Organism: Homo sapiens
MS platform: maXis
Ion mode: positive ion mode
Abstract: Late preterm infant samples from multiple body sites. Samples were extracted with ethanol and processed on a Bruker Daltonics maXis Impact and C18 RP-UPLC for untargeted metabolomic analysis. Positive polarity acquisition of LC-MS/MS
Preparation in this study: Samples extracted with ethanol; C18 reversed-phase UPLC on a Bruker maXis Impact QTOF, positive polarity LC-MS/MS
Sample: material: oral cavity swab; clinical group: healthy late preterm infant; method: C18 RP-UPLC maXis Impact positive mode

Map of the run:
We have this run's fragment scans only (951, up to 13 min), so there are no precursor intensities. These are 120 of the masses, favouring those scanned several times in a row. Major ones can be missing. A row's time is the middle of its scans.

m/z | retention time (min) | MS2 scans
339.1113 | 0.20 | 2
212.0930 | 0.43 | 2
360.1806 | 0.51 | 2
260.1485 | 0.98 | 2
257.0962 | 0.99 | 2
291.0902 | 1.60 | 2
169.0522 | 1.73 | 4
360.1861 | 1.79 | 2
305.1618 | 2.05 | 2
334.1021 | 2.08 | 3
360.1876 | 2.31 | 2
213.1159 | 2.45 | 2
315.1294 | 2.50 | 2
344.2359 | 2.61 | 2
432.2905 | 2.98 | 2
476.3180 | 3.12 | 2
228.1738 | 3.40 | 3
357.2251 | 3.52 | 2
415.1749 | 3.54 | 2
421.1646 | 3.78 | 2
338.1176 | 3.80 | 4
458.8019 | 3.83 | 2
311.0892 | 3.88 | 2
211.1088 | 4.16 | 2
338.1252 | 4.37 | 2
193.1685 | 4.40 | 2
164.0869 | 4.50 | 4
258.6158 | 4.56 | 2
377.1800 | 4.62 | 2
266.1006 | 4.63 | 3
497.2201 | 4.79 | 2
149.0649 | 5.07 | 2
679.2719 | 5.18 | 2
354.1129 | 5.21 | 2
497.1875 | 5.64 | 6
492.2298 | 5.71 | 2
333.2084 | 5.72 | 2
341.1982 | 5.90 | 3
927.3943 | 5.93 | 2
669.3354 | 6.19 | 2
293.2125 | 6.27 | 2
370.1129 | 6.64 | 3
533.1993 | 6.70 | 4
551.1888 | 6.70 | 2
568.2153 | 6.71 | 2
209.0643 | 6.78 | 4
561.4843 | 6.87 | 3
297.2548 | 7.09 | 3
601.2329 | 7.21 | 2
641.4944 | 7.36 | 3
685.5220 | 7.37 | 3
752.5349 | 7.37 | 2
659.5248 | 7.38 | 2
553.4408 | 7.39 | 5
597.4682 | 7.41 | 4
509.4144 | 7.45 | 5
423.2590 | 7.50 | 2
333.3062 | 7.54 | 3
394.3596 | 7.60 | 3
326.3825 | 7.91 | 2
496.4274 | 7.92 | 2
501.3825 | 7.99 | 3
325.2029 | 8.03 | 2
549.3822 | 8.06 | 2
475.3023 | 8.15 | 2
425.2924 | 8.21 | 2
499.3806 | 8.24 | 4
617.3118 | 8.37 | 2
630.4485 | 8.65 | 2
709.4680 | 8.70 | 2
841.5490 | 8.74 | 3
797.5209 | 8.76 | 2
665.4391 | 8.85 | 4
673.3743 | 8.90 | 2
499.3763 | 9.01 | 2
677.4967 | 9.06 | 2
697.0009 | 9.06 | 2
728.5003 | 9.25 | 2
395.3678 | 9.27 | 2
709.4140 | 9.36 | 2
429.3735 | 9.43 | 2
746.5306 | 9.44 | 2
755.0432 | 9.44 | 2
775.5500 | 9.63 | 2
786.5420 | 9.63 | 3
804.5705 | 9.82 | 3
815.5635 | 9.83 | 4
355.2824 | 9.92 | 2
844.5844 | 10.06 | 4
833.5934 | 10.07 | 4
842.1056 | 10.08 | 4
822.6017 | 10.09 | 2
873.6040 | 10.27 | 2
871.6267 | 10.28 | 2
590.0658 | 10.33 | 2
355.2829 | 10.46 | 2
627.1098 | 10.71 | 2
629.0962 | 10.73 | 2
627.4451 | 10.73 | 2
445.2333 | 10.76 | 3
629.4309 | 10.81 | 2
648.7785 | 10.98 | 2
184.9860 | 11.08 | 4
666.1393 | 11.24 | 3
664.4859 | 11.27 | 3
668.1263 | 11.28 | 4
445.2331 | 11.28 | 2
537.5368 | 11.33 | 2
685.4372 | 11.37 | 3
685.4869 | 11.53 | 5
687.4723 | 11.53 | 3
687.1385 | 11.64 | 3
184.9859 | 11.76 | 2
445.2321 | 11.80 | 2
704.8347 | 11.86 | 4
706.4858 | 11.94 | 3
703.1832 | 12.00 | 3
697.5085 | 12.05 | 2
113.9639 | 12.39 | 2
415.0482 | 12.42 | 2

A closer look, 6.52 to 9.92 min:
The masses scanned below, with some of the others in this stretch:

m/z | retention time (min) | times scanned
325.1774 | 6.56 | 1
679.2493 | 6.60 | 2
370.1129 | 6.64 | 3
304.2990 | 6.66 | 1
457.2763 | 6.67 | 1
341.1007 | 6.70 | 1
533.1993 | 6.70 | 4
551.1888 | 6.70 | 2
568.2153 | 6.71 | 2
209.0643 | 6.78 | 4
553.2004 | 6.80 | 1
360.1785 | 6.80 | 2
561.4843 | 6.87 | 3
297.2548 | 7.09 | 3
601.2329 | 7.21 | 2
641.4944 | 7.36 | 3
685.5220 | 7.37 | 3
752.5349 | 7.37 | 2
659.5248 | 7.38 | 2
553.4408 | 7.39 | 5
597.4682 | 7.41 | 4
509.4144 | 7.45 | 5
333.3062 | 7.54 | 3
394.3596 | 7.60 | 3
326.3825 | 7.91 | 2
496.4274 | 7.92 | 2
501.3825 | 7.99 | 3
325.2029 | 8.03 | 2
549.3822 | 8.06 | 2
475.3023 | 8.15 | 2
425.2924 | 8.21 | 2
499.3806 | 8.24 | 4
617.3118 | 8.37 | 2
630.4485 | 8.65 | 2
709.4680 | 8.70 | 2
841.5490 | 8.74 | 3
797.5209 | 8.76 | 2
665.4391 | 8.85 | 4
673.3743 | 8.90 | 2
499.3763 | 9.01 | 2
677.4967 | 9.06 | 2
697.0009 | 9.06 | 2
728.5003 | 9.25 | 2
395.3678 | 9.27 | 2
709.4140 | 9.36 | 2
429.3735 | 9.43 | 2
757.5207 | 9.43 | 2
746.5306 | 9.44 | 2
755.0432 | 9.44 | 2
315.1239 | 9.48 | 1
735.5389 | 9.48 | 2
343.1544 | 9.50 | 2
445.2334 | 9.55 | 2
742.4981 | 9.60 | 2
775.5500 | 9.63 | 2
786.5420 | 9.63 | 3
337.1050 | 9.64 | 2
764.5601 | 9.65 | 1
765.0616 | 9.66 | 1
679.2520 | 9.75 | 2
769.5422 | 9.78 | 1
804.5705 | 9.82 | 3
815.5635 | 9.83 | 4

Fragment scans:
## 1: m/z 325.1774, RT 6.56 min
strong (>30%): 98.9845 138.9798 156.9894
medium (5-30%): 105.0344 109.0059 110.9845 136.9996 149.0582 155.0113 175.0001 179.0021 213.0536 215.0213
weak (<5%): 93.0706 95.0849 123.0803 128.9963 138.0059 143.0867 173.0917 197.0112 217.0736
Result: C14H30O6P+; most likely C14H29O6P as [M+H]+. No structure assigned. A better scan would help confirm this.
Peak formulas, by exact mass:
- 93.0706 = C7H9+
- 95.0849 = C7H11+
- 98.9845 = H4O4P+
- 105.0344 = C7H5O+
- 109.0059 = C2H6O3P+
- 110.9845 = CH4O4P+
- 136.9996 = C3H6O4P+
- 138.9798 = C2H4O5P+
- 149.0582 = C9H9O2+
- 156.9894 = C2H6O6P+
- 213.0536 = C6H14O6P+

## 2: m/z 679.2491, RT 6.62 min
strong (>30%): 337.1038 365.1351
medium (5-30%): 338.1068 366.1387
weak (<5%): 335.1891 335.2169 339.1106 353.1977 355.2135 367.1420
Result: Tentative formulas, best first: C29H43O18+, score 0.21.

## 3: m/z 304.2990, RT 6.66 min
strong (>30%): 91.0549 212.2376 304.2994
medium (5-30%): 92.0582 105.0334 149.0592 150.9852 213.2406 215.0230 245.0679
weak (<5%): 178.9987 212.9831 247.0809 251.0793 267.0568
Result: Likely Benzododecinium, CCCCCCCCCCCC[N+](C)(C)Cc1ccccc1 or a close isomer (C21H38N, [M]+). A better scan would help confirm this.
Peak formulas, by exact mass:
- 91.0549 = C7H7+
- 212.2376 = C14H30N+
- 304.2994 = C21H38N+ (precursor)

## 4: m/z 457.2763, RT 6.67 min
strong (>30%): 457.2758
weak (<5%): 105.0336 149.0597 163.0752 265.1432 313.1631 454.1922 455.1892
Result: C22H42NaO8+; most likely C22H42O8 as [M+Na]+. No structure assigned.
Peak formulas, by exact mass:
- 105.0336 = C7H5O+
- 149.0597 = C9H9O2+
- 163.0752 = C10H11O2+
- 265.1432 = C13H22NaO4+
- 313.1631 = C14H26NaO6+
- 457.2758 = C22H42NaO8+ (precursor)
Chance of each structure for C22H42O8 [M+Na]+:
- Bis[2-(2-butoxyethoxy)ethyl] hexandioate, CCCCOCCOCCOC(=O)CCCCC(=O)OCCOCCOCCCC 37%
- bis[2-(2-butoxyethoxy)ethyl] 3-methylpentanedioate, CCCCOCCOCCOC(=O)CC(C)CC(=O)OCCOCCOCCCC 6%
- bis[2-(2-butoxyethoxy)ethyl] 2,3-dimethylbutanedioate, CCCCOCCOCCOC(=O)C(C)C(C)C(=O)OCCOCCOCCCC 5%
- something else 52%

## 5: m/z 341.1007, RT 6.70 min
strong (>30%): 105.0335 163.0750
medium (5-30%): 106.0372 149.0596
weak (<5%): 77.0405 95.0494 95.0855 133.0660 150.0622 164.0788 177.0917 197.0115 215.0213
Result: Ion formula C19H17O6+; adduct and structure open. A better scan would help confirm this.
Peak formulas, by exact mass:
- 105.0335 = C7H5O+
- 149.0596 = C9H9O2+
- 163.0750 = C10H11O2+

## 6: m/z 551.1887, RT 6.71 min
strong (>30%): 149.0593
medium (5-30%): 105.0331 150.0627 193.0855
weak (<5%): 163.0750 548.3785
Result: Ion formula C30H31O10+; adduct and structure open. Likely class: Benzene and substituted derivatives. A better scan would help confirm this.
Peak formulas, by exact mass:
- 105.0331 = C7H5O+
- 149.0593 = C9H9O2+
- 193.0855 = C11H13O3+

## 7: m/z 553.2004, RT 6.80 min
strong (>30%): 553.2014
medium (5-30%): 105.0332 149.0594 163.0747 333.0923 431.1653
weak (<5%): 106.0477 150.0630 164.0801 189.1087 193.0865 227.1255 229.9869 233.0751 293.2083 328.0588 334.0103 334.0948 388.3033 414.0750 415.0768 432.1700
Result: C28H34NaO10+; most likely C28H34O10 as [M+Na]+. No structure assigned.
Peak formulas, by exact mass:
- 105.0332 = C7H5O+
- 193.0865 = C11H13O3+
- 333.0923 = C15H18NaO7+
- 431.1653 = C21H28NaO8+
- 553.2014 = C28H34NaO10+ (precursor)
Chance of each structure for C28H34O10 [M+Na]+:
- bis[2-(2-benzoyloxyethoxy)ethyl] hexanedioate, O=C(CCCCC(=O)OCCOCCOC(=O)c1ccccc1)OCCOCCOC(=O)c1ccccc1 7%
- O=C(CCC(=O)OCCOCCOC(=O)c1ccccc1)OCCCOCCCOC(=O)c1ccccc1 (in silico) 4%
- something else 89%

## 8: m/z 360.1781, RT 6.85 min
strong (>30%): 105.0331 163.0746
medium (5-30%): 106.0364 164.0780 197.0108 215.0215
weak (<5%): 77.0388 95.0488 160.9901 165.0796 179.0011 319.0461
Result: [M+NH4]+ of C20H22O5; best candidate, uncertain: Di(propylene glycol) dibenzoate, CC(COCC(C)OC(=O)c1ccccc1)OC(=O)c1ccccc1.
Peak formulas, by exact mass:
- 105.0331 = C7H5O+
- 163.0746 = C10H11O2+
Chance of each structure for C20H22O5 [M+NH4]+:
- Di(propylene glycol) dibenzoate, CC(COCC(C)OC(=O)c1ccccc1)OC(=O)c1ccccc1 62%
- 2-(2-benzoyloxypropoxy)propyl benzoate, CC(COC(=O)c1ccccc1)OCC(C)OC(=O)c1ccccc1 14%
- 2-(1-benzoyloxypropan-2-yloxy)propyl benzoate, CC(COC(=O)c1ccccc1)OC(C)COC(=O)c1ccccc1 6%
- 3-(3-benzoyloxypropoxy)propyl benzoate, O=C(OCCCOCCCOC(=O)c1ccccc1)c1ccccc1 4%
- something else 14%

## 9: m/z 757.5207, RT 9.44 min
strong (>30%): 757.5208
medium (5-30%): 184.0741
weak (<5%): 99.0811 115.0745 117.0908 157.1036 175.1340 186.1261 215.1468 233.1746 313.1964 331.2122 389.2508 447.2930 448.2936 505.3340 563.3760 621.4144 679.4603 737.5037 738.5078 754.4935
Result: Tentative composition C42H75N2NaO6P+. This ion alone may not settle the call.
Peak formulas, by exact mass:
- 99.0811 = C6H11O+
- 115.0745 = C6H11O2+
- 117.0908 = C6H13O2+
- 175.1340 = C9H19O3+
- 757.5208 = C42H75N2NaO6P+ (precursor)

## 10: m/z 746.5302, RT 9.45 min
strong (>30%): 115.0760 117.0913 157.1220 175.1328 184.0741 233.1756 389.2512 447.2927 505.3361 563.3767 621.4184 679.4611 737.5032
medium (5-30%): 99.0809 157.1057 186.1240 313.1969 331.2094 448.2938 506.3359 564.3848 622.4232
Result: Tentative formulas, best first: C40H77NO9P+, score 0.29.

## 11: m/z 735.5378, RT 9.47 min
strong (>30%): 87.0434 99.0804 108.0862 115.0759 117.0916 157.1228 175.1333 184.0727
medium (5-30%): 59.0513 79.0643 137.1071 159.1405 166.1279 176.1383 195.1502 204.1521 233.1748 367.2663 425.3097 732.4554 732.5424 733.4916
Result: Tentative composition C42H76N2O6P+. A better scan would help confirm this.
Peak formulas, by exact mass:
- 87.0434 = C4H7O2+
- 99.0804 = C6H11O+
- 115.0759 = C6H11O2+
- 117.0916 = C6H13O2+
- 137.1071 = C8H13N2+
- 157.1228 = C9H17O2+
- 175.1333 = C9H19O3+
- 184.0727 = C5H15NO4P+
- 367.2663 = C25H35O2+

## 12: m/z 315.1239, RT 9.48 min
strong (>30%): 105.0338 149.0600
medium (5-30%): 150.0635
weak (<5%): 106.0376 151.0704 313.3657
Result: Likely Diethylene glycol dibenzoate, O=C(OCCOCCOC(=O)c1ccccc1)c1ccccc1 or a close isomer (C18H18O5, [M+H]+).
Peak formulas, by exact mass:
- 105.0338 = C7H5O+
- 149.0600 = C9H9O2+
Chance of each structure for C18H18O5 [M+H]+:
- Diethylene glycol dibenzoate, O=C(OCCOCCOC(=O)c1ccccc1)c1ccccc1 42%
- something else 58%

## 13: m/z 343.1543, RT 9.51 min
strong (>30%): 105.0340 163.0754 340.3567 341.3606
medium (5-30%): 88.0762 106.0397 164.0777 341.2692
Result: Likely Di(propylene glycol) dibenzoate, CC(COCC(C)OC(=O)c1ccccc1)OC(=O)c1ccccc1 or a close isomer (C20H22O5, [M+H]+). A better scan would help confirm this.
Peak formulas, by exact mass:
- 105.0340 = C7H5O+
- 163.0754 = C10H11O2+
Chance of each structure for C20H22O5 [M+H]+:
- Di(propylene glycol) dibenzoate, CC(COCC(C)OC(=O)c1ccccc1)OC(=O)c1ccccc1 40%
- 2-(2-benzoyloxypropoxy)propyl benzoate, CC(COC(=O)c1ccccc1)OCC(C)OC(=O)c1ccccc1 11%
- 2-(1-benzoyloxypropan-2-yloxy)propyl benzoate, CC(COC(=O)c1ccccc1)OC(C)COC(=O)c1ccccc1 5%
- 3-(3-benzoyloxypropoxy)propyl benzoate, O=C(OCCCOCCCOC(=O)c1ccccc1)c1ccccc1 5%
- something else 39%

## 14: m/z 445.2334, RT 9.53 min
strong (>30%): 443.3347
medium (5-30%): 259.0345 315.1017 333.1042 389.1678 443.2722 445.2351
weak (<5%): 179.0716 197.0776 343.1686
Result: Tentative composition C20H39NaO7P+. Much of the strong signal is not assigned to this ion.

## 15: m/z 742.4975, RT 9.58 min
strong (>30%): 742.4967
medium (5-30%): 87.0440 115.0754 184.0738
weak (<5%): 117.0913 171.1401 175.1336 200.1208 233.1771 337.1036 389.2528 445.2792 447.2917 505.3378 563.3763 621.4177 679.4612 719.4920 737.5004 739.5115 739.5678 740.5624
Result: Low-mass fragments fit 171.1401 C10H19O2+, 87.0440 C4H7O2+. Tentative formulas, best first: C40H73NO9P+, score 0.08.

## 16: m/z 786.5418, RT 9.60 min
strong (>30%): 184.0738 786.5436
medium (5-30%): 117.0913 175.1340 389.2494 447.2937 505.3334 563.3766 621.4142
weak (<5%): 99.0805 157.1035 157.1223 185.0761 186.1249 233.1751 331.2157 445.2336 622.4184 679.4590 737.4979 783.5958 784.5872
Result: Tentative composition C44H78NNaO7P+. This ion alone may not settle the call.
Peak formulas, by exact mass:
- 117.0913 = C6H13O2+
- 157.1223 = C9H17O2+
- 175.1340 = C9H19O3+
- 186.1249 = C11H17NNa+
- 786.5436 = C44H78NNaO7P+ (precursor)

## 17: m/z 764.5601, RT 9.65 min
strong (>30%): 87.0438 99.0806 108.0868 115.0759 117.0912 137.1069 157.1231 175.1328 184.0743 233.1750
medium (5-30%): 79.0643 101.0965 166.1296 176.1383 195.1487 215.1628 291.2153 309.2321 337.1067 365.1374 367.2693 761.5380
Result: Tentatively the lipid PC O-36:6 (C44H78NO7P, [M+H]+). A better scan would help confirm this.
Peak formulas, by exact mass:
- 87.0438 = C4H7O2+
- 99.0806 = C6H11O+
- 101.0965 = C6H13O+
- 115.0759 = C6H11O2+
- 117.0912 = C6H13O2+
- 157.1231 = C9H17O2+
- 175.1328 = C9H19O3+
- 215.1628 = C12H23O3+
- 233.1750 = C12H25O4+

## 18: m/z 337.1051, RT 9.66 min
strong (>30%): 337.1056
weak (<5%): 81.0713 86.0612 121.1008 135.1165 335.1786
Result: Tentative composition C18H18NaO5+.
Peak formulas, by exact mass:
- 81.0713 = C6H9+
- 337.1056 = C18H18NaO5+ (precursor)

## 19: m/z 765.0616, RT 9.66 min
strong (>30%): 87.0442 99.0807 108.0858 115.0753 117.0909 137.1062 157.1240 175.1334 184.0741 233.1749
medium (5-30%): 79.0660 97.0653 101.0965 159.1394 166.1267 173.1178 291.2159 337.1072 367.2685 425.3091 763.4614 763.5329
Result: Low-mass fragments fit 87.0442 C4H7O2+.

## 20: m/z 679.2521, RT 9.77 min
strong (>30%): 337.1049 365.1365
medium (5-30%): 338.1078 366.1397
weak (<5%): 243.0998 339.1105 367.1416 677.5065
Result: Tentative formulas, best first: C40H39O10+, score 0.11.

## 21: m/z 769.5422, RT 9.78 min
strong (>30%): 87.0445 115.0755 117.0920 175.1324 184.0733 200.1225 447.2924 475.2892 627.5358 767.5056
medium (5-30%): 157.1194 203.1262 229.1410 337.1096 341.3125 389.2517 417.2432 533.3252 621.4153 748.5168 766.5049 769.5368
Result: Low-mass fragments fit 87.0445 C4H7O2+.

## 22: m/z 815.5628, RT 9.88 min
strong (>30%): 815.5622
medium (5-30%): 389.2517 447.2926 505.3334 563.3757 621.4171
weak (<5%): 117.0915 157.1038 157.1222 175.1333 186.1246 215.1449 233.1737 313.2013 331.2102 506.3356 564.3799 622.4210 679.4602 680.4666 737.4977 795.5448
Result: Tentative composition C46H81NaO8P+. This ion alone may not settle the call.

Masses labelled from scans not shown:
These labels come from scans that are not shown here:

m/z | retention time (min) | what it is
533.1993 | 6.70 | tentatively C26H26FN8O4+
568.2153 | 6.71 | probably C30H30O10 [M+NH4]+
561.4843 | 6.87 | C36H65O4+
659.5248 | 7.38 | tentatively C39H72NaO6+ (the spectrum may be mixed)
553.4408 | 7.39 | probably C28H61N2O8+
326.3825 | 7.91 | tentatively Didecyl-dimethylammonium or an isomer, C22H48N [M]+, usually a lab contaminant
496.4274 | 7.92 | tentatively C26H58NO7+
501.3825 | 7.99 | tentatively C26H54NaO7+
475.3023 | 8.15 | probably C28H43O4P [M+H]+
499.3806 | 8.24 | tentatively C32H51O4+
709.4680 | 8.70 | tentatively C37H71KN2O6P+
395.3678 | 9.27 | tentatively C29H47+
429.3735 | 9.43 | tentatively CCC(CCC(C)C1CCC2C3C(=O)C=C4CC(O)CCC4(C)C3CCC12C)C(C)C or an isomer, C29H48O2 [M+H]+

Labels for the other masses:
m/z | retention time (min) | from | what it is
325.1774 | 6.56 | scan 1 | probably C14H29O6P [M+H]+
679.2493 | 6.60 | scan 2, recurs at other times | unlabelled (perhaps background, or a peak's tail)
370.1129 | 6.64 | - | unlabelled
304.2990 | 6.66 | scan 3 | likely Benzododecinium or an isomer, C21H38N [M]+, usually a lab contaminant
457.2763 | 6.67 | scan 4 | probably C22H42O8 [M+Na]+
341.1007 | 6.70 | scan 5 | probably C19H17O6+
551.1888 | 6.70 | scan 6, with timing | probably [M+H]+ of the molecule that gives 568.2153 (C30H30O10)
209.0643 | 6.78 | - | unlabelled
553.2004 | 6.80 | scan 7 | probably C28H34O10 [M+Na]+
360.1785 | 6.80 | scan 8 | tentatively Di(propylene glycol) dibenzoate, C20H22O5 [M+NH4]+, usually a lab contaminant
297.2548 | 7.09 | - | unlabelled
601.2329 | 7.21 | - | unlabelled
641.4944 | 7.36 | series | likely an ethoxylated polymer, in a series with steps of C2H4O
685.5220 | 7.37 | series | likely an ethoxylated polymer, in a series with steps of C2H4O
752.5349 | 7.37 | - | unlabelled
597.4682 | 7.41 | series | likely an ethoxylated polymer, in a series with steps of C2H4O
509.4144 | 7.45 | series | likely an ethoxylated polymer, in a series with steps of C2H4O
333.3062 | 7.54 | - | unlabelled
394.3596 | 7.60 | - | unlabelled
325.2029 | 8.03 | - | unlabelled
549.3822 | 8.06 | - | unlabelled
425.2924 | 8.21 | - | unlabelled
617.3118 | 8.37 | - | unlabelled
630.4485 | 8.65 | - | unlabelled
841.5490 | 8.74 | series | likely an ethoxylated polymer, in a series with steps of C2H4O
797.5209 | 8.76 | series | likely an ethoxylated polymer, in a series with steps of C2H4O
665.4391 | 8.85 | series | likely an ethoxylated polymer, in a series with steps of C2H4O
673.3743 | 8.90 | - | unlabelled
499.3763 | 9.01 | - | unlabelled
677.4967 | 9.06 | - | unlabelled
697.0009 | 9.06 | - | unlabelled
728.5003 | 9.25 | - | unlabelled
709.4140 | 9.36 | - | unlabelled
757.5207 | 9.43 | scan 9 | tentatively C42H75N2NaO6P+
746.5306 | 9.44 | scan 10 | unlabelled
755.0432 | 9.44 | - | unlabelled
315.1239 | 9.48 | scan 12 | likely Diethylene glycol dibenzoate or an isomer, C18H18O5 [M+H]+, usually a lab contaminant
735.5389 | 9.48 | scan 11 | tentatively C42H76N2O6P+
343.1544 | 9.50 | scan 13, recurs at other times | likely Di(propylene glycol) dibenzoate or an isomer, C20H22O5 [M+H]+, usually a lab contaminant (perhaps background, or a peak's tail)
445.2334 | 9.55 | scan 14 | tentatively C20H39NaO7P+ (the spectrum may be mixed)
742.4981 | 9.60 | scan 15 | unlabelled
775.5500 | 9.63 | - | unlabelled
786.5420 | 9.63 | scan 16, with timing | probably [M+Na]+ of the molecule that gives 764.5601 (tentatively PC O-36:6)
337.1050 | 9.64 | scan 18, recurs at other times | tentatively C18H18NaO5+ (perhaps background, or a peak's tail)
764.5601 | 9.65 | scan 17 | tentatively PC O-36:6, C44H78NO7P [M+H]+
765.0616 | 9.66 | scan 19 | unlabelled
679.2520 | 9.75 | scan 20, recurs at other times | unlabelled (perhaps background, or a peak's tail)
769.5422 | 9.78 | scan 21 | unlabelled
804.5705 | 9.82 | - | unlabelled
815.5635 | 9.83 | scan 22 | tentatively C46H81NaO8P+

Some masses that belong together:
- At 6.71 min, 2 masses probably come from one molecule, C30H30O10: 568.2153 [M+NH4]+ and 551.1888 [M+H]+.
- At 9.65 min, 2 masses probably come from one molecule, tentatively PC O-36:6 (C44H78NO7P): 764.5601 [M+H]+ and 786.5420 [M+Na]+.